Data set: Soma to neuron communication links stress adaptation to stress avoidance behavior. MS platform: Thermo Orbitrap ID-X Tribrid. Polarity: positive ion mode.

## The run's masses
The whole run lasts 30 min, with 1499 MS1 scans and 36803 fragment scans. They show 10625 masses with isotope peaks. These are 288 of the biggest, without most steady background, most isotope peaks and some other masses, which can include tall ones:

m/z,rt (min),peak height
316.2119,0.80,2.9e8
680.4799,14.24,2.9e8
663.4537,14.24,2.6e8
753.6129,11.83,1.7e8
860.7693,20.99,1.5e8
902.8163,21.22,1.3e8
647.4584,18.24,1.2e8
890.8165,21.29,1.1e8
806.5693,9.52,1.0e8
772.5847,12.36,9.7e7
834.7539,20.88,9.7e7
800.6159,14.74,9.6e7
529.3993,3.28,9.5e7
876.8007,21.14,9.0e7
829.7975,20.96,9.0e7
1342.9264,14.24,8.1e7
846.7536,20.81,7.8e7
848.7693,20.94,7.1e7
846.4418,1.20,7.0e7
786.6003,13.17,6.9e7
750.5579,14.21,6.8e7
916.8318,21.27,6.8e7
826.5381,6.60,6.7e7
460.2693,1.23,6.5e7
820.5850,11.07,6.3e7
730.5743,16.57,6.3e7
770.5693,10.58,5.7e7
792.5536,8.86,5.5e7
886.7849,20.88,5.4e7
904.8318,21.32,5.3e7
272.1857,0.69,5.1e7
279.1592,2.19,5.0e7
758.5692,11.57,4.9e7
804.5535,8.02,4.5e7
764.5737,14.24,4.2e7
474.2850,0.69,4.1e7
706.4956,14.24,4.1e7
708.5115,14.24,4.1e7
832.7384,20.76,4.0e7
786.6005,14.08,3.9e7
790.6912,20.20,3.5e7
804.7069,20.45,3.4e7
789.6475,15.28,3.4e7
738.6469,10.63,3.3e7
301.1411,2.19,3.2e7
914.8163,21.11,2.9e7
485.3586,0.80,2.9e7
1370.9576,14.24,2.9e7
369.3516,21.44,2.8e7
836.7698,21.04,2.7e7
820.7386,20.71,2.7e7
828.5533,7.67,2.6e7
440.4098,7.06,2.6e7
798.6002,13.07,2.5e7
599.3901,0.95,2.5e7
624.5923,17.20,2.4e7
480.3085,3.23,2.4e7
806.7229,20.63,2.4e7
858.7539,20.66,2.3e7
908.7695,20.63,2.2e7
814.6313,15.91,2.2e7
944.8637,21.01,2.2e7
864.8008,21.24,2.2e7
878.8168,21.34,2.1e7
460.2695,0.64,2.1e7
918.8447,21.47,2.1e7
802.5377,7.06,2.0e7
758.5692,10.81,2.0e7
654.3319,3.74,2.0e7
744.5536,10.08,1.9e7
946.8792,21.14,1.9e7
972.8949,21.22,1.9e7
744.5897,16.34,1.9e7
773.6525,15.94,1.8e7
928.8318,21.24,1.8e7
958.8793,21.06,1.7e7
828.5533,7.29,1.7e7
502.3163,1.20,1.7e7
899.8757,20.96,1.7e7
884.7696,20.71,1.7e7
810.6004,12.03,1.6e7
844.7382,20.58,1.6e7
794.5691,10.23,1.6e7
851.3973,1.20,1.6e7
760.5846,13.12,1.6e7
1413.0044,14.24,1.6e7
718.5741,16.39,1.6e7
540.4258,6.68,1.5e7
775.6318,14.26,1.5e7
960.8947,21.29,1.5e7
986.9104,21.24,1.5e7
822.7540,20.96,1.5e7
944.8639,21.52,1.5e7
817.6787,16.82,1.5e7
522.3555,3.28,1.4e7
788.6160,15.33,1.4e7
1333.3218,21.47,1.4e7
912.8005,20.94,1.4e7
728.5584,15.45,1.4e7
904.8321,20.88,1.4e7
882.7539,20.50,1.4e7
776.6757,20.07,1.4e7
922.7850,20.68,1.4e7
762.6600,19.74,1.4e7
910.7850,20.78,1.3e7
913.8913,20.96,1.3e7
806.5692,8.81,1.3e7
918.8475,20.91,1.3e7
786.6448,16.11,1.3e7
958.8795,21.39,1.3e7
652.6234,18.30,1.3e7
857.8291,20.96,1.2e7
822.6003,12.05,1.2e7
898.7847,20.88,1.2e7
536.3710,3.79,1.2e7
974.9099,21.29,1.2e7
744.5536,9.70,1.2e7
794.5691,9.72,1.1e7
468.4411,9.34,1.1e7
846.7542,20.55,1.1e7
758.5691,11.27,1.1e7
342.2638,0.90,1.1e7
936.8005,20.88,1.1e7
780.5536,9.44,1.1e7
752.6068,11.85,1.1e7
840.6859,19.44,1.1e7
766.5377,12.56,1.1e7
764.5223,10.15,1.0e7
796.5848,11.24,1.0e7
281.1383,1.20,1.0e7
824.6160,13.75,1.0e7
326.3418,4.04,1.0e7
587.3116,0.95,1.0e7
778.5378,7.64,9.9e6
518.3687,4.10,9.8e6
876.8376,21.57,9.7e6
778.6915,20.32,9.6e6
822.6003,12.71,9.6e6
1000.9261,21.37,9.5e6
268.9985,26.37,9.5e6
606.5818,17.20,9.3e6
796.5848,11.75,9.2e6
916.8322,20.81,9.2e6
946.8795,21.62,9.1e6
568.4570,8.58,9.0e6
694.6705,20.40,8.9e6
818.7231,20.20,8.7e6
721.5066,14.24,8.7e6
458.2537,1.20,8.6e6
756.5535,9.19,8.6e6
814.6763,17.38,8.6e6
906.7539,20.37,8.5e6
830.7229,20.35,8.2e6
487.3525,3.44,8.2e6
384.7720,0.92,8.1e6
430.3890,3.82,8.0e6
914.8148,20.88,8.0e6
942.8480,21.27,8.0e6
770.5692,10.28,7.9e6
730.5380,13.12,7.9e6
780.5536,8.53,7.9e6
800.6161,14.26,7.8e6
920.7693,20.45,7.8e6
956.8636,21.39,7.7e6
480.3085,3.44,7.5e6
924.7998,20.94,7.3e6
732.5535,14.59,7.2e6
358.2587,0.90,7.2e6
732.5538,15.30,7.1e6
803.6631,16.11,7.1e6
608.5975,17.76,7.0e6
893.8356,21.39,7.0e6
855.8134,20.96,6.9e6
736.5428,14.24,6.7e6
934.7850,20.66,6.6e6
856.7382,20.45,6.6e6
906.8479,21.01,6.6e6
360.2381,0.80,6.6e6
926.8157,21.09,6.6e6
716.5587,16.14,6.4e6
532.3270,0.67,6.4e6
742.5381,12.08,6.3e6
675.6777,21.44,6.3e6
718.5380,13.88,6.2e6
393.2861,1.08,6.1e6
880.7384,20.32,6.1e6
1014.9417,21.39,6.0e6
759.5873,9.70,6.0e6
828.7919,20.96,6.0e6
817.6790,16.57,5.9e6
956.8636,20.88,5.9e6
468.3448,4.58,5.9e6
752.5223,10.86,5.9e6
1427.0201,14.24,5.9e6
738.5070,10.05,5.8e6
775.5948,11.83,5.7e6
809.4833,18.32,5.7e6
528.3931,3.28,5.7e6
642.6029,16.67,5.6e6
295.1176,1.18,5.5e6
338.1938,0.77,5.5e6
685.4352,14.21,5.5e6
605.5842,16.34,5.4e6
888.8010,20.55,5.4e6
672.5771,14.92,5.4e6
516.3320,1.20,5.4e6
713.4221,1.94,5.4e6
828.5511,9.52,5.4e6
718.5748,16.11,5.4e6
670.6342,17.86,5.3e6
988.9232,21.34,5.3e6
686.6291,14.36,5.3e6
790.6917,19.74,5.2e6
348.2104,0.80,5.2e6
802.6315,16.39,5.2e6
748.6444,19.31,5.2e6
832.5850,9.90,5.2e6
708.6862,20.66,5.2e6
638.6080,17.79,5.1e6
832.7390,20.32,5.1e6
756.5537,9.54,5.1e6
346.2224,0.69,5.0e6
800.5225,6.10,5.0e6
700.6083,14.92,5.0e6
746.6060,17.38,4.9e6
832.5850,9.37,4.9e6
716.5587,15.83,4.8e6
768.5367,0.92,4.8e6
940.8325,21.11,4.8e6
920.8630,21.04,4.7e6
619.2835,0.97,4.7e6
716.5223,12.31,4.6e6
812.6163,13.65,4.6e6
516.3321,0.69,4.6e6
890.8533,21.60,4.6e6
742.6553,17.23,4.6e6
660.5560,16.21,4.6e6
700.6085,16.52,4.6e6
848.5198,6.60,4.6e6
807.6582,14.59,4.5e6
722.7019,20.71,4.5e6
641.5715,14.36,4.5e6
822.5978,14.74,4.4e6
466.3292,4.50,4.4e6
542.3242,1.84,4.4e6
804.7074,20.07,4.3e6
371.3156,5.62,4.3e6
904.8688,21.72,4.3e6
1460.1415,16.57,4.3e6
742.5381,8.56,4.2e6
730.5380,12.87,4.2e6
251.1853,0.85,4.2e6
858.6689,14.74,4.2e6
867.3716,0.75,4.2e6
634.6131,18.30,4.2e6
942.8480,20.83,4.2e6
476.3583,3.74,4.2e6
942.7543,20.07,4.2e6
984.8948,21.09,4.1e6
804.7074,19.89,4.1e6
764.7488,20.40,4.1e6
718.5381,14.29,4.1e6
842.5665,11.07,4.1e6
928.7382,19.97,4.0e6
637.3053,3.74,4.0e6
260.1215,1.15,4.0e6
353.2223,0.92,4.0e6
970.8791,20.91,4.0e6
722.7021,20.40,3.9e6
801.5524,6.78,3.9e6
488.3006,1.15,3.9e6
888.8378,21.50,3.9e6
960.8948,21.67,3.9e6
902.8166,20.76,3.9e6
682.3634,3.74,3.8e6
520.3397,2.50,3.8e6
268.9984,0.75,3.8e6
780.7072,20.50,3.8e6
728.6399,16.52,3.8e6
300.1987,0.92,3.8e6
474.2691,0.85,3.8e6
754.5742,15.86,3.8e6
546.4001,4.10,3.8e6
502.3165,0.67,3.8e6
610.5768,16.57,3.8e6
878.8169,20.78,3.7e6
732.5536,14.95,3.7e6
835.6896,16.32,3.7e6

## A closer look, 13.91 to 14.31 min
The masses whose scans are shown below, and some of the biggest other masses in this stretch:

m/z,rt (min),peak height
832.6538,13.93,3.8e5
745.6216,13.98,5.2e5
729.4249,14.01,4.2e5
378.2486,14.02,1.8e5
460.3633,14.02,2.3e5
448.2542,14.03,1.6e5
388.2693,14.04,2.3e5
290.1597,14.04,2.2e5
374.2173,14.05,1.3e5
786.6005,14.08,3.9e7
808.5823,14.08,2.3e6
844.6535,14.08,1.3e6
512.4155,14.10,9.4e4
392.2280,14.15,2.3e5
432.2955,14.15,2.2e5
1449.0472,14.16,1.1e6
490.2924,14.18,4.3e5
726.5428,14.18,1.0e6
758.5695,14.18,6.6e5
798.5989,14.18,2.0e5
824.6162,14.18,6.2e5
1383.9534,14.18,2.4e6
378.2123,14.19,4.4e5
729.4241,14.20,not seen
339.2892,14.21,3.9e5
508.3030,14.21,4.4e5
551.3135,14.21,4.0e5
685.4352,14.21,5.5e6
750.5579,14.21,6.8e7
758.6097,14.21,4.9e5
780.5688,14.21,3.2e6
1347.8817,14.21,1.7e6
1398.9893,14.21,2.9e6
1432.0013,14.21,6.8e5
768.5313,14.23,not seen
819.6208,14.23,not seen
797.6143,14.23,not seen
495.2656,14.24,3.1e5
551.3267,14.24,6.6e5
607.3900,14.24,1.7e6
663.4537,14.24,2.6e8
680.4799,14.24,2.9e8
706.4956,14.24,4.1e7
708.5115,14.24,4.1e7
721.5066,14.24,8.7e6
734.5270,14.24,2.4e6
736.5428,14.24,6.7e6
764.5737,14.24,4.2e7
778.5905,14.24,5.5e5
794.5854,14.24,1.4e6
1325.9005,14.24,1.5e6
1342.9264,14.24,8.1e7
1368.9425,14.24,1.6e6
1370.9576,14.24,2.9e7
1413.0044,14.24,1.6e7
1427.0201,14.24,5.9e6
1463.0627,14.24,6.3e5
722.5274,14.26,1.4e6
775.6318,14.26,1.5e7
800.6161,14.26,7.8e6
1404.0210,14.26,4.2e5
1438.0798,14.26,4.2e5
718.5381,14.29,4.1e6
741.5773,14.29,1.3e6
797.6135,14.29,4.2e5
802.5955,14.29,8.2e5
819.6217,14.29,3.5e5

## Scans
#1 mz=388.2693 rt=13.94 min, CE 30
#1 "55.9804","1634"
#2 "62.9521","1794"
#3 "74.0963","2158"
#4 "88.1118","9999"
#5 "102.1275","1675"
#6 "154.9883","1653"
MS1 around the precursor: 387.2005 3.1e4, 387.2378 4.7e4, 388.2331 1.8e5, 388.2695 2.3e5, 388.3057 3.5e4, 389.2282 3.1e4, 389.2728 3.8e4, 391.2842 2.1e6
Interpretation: Tentative composition C20H38NO6+. This scan alone may not settle the call. Confidence 0.88. The spectrum may be mixed.
Annotated peaks:
74.0963: C4H12N+
88.1118: C5H14N+
102.1275: C6H16N+

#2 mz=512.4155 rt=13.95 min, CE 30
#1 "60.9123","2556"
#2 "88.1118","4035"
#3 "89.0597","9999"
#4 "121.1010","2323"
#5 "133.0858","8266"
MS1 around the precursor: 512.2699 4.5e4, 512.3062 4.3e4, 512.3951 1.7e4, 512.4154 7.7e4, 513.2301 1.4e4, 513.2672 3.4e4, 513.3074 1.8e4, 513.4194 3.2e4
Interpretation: Tentative composition C26H58NO8+. Confidence 0.89. The spectrum may be mixed.
Annotated peaks:
89.0597: C4H9O2+
121.1010: C9H13+
133.0858: C6H13O3+

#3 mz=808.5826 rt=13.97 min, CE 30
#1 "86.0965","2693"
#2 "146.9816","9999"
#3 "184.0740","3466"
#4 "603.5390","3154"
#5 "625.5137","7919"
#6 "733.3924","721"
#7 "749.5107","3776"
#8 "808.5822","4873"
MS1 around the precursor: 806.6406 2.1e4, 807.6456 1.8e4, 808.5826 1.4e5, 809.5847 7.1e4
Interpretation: Ion C44H84NNaO8P+, likely [M+Na]+ of C44H84NO8P; structure open. Confidence 0.72.
Annotated peaks:
86.0965: C5H12N+
146.9816: C2H5NaO4P+
184.0740: C5H15NO4P+
808.5822: C44H84NNaO8P+ precursor

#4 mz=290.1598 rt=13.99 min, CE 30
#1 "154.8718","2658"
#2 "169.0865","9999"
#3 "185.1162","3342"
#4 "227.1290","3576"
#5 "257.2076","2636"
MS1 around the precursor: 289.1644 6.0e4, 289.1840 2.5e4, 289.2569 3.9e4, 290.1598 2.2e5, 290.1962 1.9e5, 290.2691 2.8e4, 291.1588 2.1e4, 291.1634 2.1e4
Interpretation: Tentative composition C13H24NO6+. Confidence 0.62.
Annotated peaks:
169.0865: C9H13O3+
185.1162: C10H17O3+
Structure candidates for C13H23NO6 [M+H]+, most likely first:
diethyl 2-[(2S)-4-methyl-1-nitropentan-2-yl]propanedioate, CCOC(=O)C(C(=O)OCC)C(CC(C)C)C[N+](=O)[O-] 18%
other 82%

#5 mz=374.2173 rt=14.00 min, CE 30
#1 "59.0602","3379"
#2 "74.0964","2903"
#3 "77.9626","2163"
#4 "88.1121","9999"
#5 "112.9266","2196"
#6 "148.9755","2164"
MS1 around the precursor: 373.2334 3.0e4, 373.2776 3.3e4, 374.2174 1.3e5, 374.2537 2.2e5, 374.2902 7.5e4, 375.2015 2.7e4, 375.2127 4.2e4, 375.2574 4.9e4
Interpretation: Low-mass fragments fit 88.1121 C5H14N+, 74.0964 C4H12N+, 59.0602 C2H7N2+. No formula scored well. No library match. The spectrum may be mixed.

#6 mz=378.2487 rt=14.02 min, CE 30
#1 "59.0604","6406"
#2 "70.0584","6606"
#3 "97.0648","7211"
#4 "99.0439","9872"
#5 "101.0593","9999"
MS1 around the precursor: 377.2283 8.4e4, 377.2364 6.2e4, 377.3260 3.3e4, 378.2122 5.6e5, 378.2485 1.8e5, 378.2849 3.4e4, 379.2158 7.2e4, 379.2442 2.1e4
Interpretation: The ion is C18H36NO7+. This scan alone may not settle the call. Confidence 0.91. The spectrum may be mixed.
Annotated peaks:
97.0648: C6H9O+
99.0439: C5H7O2+
101.0593: C5H9O2+

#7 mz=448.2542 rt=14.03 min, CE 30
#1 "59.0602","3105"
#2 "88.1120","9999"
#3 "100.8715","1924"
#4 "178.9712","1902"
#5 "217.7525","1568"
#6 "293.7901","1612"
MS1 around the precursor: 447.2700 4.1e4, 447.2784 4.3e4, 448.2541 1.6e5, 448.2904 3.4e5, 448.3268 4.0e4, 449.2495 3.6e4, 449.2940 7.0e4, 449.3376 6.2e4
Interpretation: Low-mass fragments fit 88.1120 C5H14N+, 59.0602 C2H7N2+. No formula scored well. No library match. The spectrum may be mixed.

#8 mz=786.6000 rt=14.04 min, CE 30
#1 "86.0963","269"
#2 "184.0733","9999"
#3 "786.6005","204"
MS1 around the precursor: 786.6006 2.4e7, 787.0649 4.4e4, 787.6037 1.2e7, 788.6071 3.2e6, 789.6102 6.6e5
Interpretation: The ion is C44H85NO8P+. Confidence 1.00.
Annotated peaks:
184.0733: C5H15NO4P+
786.6005: C44H85NO8P+ precursor

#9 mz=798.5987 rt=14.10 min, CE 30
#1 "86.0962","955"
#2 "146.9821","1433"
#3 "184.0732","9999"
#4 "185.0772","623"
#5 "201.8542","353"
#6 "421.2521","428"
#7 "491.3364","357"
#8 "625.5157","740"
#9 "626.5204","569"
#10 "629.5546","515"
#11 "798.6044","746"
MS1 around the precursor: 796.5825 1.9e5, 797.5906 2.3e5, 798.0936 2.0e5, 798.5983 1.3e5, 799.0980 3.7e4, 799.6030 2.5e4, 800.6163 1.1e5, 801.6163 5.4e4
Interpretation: Ion C45H85NO8P+, likely [M+H]+ of C45H84NO8P; structure open. Confidence 0.97.
Annotated peaks:
86.0962: C5H12N+
184.0732: C5H15NO4P+
625.5157: C34H74O7P+
798.6044: C45H85NO8P+ precursor

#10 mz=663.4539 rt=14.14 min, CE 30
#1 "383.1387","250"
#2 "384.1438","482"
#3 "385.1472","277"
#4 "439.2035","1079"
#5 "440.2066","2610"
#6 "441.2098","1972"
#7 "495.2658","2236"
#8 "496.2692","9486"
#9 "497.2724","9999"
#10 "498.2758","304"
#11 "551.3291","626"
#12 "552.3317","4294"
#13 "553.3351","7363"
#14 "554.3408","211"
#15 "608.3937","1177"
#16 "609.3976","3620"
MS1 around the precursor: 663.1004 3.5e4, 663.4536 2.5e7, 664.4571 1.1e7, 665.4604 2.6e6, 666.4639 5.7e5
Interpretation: Tentative composition C42H64O4P+. Much of the strong signal is not assigned to this ion.

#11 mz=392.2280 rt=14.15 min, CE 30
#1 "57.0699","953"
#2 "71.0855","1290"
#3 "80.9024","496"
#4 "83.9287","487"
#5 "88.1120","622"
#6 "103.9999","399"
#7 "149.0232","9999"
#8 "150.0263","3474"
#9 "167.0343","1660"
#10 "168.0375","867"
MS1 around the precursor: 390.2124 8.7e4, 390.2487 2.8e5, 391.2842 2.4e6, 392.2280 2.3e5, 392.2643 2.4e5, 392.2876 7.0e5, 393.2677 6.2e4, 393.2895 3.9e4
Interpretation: Tentative composition C18H34NO8+. The call may need more than this one scan. Confidence 0.73. The spectrum may be mixed.
Annotated peaks:
57.0699: C4H9+
71.0855: C5H11+
149.0232: C8H5O3+
167.0343: C8H7O4+

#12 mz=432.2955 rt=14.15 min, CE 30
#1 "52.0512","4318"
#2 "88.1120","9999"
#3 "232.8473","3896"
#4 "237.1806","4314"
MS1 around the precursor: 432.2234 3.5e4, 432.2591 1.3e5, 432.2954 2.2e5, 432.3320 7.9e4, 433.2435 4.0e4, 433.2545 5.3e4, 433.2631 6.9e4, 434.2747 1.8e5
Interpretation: Tentative composition C22H42NO7+. This scan alone may not settle the call. The spectrum may be mixed.

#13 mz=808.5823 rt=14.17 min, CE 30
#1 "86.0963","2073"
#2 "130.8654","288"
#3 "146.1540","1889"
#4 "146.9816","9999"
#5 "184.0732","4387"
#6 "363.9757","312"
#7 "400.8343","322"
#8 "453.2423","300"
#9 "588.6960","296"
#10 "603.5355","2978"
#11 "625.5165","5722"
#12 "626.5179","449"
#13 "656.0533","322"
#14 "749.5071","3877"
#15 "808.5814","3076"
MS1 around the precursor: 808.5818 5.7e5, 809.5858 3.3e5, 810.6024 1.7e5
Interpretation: Tentative composition C44H84NNaO8P+. Confidence 0.77.
Annotated peaks:
86.0963: C5H12N+
146.1540: C8H20NO+
146.9816: C2H5NaO4P+
603.5355: C39H71O4+
749.5071: C41H75NaO8P+ loss of C3H9N
808.5814: C44H84NNaO8P+ precursor

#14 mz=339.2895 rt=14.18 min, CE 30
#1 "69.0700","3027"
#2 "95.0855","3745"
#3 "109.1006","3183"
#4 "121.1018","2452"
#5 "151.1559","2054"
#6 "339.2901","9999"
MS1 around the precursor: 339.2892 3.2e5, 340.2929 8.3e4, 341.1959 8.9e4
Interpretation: The ion is C21H39O3+. Confidence 1.00.
Annotated peaks:
69.0700: C5H9+
95.0855: C7H11+
109.1006: C8H13+
121.1018: C9H13+
339.2901: C21H39O3+ precursor

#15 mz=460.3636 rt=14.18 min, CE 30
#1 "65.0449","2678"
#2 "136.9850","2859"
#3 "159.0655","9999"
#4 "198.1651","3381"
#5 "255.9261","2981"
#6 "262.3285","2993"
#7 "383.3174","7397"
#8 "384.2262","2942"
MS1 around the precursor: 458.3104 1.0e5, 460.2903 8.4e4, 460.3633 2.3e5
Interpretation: Tentative composition C25H50NO6+.

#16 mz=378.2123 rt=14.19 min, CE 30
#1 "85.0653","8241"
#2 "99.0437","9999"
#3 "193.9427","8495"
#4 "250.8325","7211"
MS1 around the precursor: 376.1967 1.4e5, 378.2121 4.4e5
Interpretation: Tentative composition C17H32NO8+. Confidence 0.50.
Annotated peaks:
85.0653: C5H9O+
99.0437: C5H7O2+

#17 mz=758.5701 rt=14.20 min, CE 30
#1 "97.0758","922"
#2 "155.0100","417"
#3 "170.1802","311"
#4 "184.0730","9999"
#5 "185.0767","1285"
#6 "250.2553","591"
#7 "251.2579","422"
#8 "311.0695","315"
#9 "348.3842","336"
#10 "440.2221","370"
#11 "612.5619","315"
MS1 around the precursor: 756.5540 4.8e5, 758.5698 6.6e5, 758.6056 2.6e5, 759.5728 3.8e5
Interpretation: Level 3: PC 34:2 | C42H80NO8P | [M+H]+. Only the total of carbons and double bonds is known.
Annotated peaks:
155.0100: C3H8O5P+
184.0730: C5H15NO4P+

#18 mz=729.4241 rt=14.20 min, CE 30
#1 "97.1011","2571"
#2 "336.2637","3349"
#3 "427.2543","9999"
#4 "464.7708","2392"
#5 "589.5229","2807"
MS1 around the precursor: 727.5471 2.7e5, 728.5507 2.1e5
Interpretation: Low-mass fragments fit 97.1011 C7H13+. Tentative formulas, best first: C32H66NaO16+ 0.15. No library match.

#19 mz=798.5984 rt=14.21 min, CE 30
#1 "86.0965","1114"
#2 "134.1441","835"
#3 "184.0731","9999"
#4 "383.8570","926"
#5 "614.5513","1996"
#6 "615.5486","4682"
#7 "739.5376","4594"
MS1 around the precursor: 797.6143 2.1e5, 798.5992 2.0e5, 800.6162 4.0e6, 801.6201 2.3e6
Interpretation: Tentative composition C45H85NO8P+. Confidence 0.82.
Annotated peaks:
86.0965: C5H12N+
184.0731: C5H15NO4P+
614.5513: C40H72NO3+
615.5486: C44H71O+

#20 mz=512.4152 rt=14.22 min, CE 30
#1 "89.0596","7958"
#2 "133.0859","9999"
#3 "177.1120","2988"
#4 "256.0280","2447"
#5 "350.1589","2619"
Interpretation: Ion C26H58NO8+, likely [M+NH4]+ of C26H54O8; structure open. Confidence 0.72.
Annotated peaks:
89.0596: C4H9O2+
133.0859: C6H13O3+
177.1120: C8H17O4+
Structure candidates for C26H54O8 [M+NH4]+, most likely first:
Dodecylheptaglycol, CCCCCCCCCCCCOCCOCCOCCOCCOCCOCCOCCO 26%
other 74%

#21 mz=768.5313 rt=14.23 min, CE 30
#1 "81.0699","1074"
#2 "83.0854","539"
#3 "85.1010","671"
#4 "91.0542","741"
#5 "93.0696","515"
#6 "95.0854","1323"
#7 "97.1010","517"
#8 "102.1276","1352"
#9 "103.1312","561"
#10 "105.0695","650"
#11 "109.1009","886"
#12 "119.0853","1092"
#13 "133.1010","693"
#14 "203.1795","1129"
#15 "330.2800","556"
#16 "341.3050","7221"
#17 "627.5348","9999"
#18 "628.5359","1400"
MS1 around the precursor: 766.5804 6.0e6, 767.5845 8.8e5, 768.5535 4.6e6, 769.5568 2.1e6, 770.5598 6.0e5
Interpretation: Low-mass fragments fit 133.1010 C10H13+, 119.0853 C9H11+, 109.1009 C8H13+, 105.0695 C8H9+, 102.1276 C6H16N+, 97.1010 C7H13+, 95.0854 C7H11+, 93.0696 C7H9+, 91.0542 C7H7+, 85.1010 C6H13+, 83.0854 C6H11+, 81.0699 C6H9+. No formula scored well. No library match.

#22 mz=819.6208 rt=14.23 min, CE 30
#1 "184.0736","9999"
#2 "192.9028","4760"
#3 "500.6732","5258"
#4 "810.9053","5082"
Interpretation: Tentative composition C44H88N2O9P+. Another ion of the same compound would help confirm this.

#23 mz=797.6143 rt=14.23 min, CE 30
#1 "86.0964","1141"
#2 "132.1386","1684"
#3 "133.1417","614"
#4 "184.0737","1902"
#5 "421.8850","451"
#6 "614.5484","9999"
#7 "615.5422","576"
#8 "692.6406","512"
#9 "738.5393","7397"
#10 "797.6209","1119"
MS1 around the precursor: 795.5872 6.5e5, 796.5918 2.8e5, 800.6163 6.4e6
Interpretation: Ion C43H87N2NaO7P+, likely [M+Na]+ of C43H87N2O7P; structure open. Confidence 0.95.
Annotated peaks:
86.0964: C5H12N+
132.1386: C7H18NO+
615.5422: C37H72N2NaO3+
738.5393: C40H78NNaO7P+ loss of C3H9N
797.6209: C43H87N2NaO7P+ precursor

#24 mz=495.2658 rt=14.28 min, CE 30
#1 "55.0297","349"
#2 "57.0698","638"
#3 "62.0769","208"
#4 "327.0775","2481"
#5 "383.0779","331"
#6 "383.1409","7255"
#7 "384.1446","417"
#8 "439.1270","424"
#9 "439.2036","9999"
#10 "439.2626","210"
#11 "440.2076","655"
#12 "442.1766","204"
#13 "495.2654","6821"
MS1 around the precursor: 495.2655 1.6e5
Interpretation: Elutes with scan 10, whose fragments include this mass, so it may be a piece broken off in the ion source. Without that clue: The ion is C30H40O4P+. Confidence 1.00.
Annotated peaks:
57.0698: C4H9+
327.0775: C18H16O4P+
383.1409: C22H24O4P+
439.2036: C26H32O4P+ loss of C4H8
495.2654: C30H40O4P+ precursor

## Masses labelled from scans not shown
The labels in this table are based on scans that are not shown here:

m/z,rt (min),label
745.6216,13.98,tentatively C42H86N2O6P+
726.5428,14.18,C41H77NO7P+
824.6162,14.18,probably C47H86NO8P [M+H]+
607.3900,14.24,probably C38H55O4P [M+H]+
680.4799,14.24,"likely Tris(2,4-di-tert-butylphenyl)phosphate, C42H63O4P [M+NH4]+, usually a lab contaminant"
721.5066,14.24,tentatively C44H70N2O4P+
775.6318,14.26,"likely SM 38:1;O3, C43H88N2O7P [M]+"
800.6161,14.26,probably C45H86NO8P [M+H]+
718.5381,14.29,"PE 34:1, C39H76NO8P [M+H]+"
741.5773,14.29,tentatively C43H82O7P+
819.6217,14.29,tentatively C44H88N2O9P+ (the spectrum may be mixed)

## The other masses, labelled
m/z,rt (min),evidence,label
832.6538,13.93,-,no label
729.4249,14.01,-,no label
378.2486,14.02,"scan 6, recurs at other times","probably C18H36NO7+ (the spectrum may be mixed) (perhaps background, or a peak's tail)"
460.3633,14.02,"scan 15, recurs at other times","tentatively C25H50NO6+ (perhaps background, or a peak's tail)"
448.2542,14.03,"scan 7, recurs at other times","no label (perhaps background, or a peak's tail)"
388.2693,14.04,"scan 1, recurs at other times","tentatively C20H38NO6+ (the spectrum may be mixed) (perhaps background, or a peak's tail)"
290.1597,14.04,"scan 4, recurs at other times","tentatively C13H24NO6+ (perhaps background, or a peak's tail)"
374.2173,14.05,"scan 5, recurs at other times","no label (perhaps background, or a peak's tail)"
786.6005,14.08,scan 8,C44H85NO8P+
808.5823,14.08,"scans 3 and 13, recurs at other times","probably C44H84NO8P [M+Na]+ (perhaps background, or a peak's tail)"
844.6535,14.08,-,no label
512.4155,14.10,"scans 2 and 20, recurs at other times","probably C26H54O8 [M+NH4]+ (perhaps background, or a peak's tail)"
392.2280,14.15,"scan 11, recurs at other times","tentatively C18H34NO8+ (the spectrum may be mixed) (perhaps background, or a peak's tail)"
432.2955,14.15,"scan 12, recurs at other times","tentatively C22H42NO7+ (the spectrum may be mixed) (perhaps background, or a peak's tail)"
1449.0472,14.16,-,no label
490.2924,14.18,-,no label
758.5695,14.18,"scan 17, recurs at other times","PC 34:2, C42H80NO8P [M+H]+ (perhaps background, or a peak's tail)"
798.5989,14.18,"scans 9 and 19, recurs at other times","probably C45H84NO8P [M+H]+ (perhaps background, or a peak's tail)"
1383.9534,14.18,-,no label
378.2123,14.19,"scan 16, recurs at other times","tentatively C17H32NO8+ (perhaps background, or a peak's tail)"
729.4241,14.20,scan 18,no label
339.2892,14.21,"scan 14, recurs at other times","C21H39O3+ (perhaps background, or a peak's tail)"
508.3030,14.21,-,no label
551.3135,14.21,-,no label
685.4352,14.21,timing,"probably [M+Na]+ of the molecule that gives 680.4799 (likely Tris(2,4-di-tert-butylphenyl)phosphate), usually a lab contaminant"
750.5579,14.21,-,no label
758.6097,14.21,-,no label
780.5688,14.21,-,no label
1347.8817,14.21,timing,"probably [2M+Na]+ of the molecule that gives 680.4799 (likely Tris(2,4-di-tert-butylphenyl)phosphate), usually a lab contaminant"
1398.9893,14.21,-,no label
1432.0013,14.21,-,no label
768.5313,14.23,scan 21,no label
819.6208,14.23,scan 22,"tentatively C44H88N2O9P+ (not in the survey scan, so doubtful)"
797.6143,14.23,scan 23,"probably C43H87N2O7P [M+Na]+ (not in the survey scan, so doubtful)"
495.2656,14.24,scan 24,C30H40O4P+
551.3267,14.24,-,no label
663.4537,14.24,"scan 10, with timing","probably [M+H]+ of the molecule that gives 680.4799 (likely Tris(2,4-di-tert-butylphenyl)phosphate), usually a lab contaminant"
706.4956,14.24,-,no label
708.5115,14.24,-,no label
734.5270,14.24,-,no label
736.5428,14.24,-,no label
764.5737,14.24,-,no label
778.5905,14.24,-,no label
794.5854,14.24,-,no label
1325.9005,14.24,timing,"probably [2M+H]+ of the molecule that gives 680.4799 (likely Tris(2,4-di-tert-butylphenyl)phosphate), usually a lab contaminant"
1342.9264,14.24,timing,"probably [2M+NH4]+ of the molecule that gives 680.4799 (likely Tris(2,4-di-tert-butylphenyl)phosphate), usually a lab contaminant"
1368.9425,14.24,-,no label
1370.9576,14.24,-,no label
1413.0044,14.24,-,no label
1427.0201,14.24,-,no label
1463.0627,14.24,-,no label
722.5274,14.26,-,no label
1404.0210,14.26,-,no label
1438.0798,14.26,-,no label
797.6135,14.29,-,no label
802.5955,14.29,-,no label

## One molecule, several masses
- At 14.24 min, 6 masses probably come from one molecule, likely Tris(2,4-di-tert-butylphenyl)phosphate (C42H63O4P), usually a lab contaminant: 680.4799 [M+NH4]+, 663.4537 [M+H]+, 685.4352 [M+Na]+, 1325.9005 [2M+H]+, 1347.8817 [2M+Na]+ and 1342.9264 [2M+NH4]+.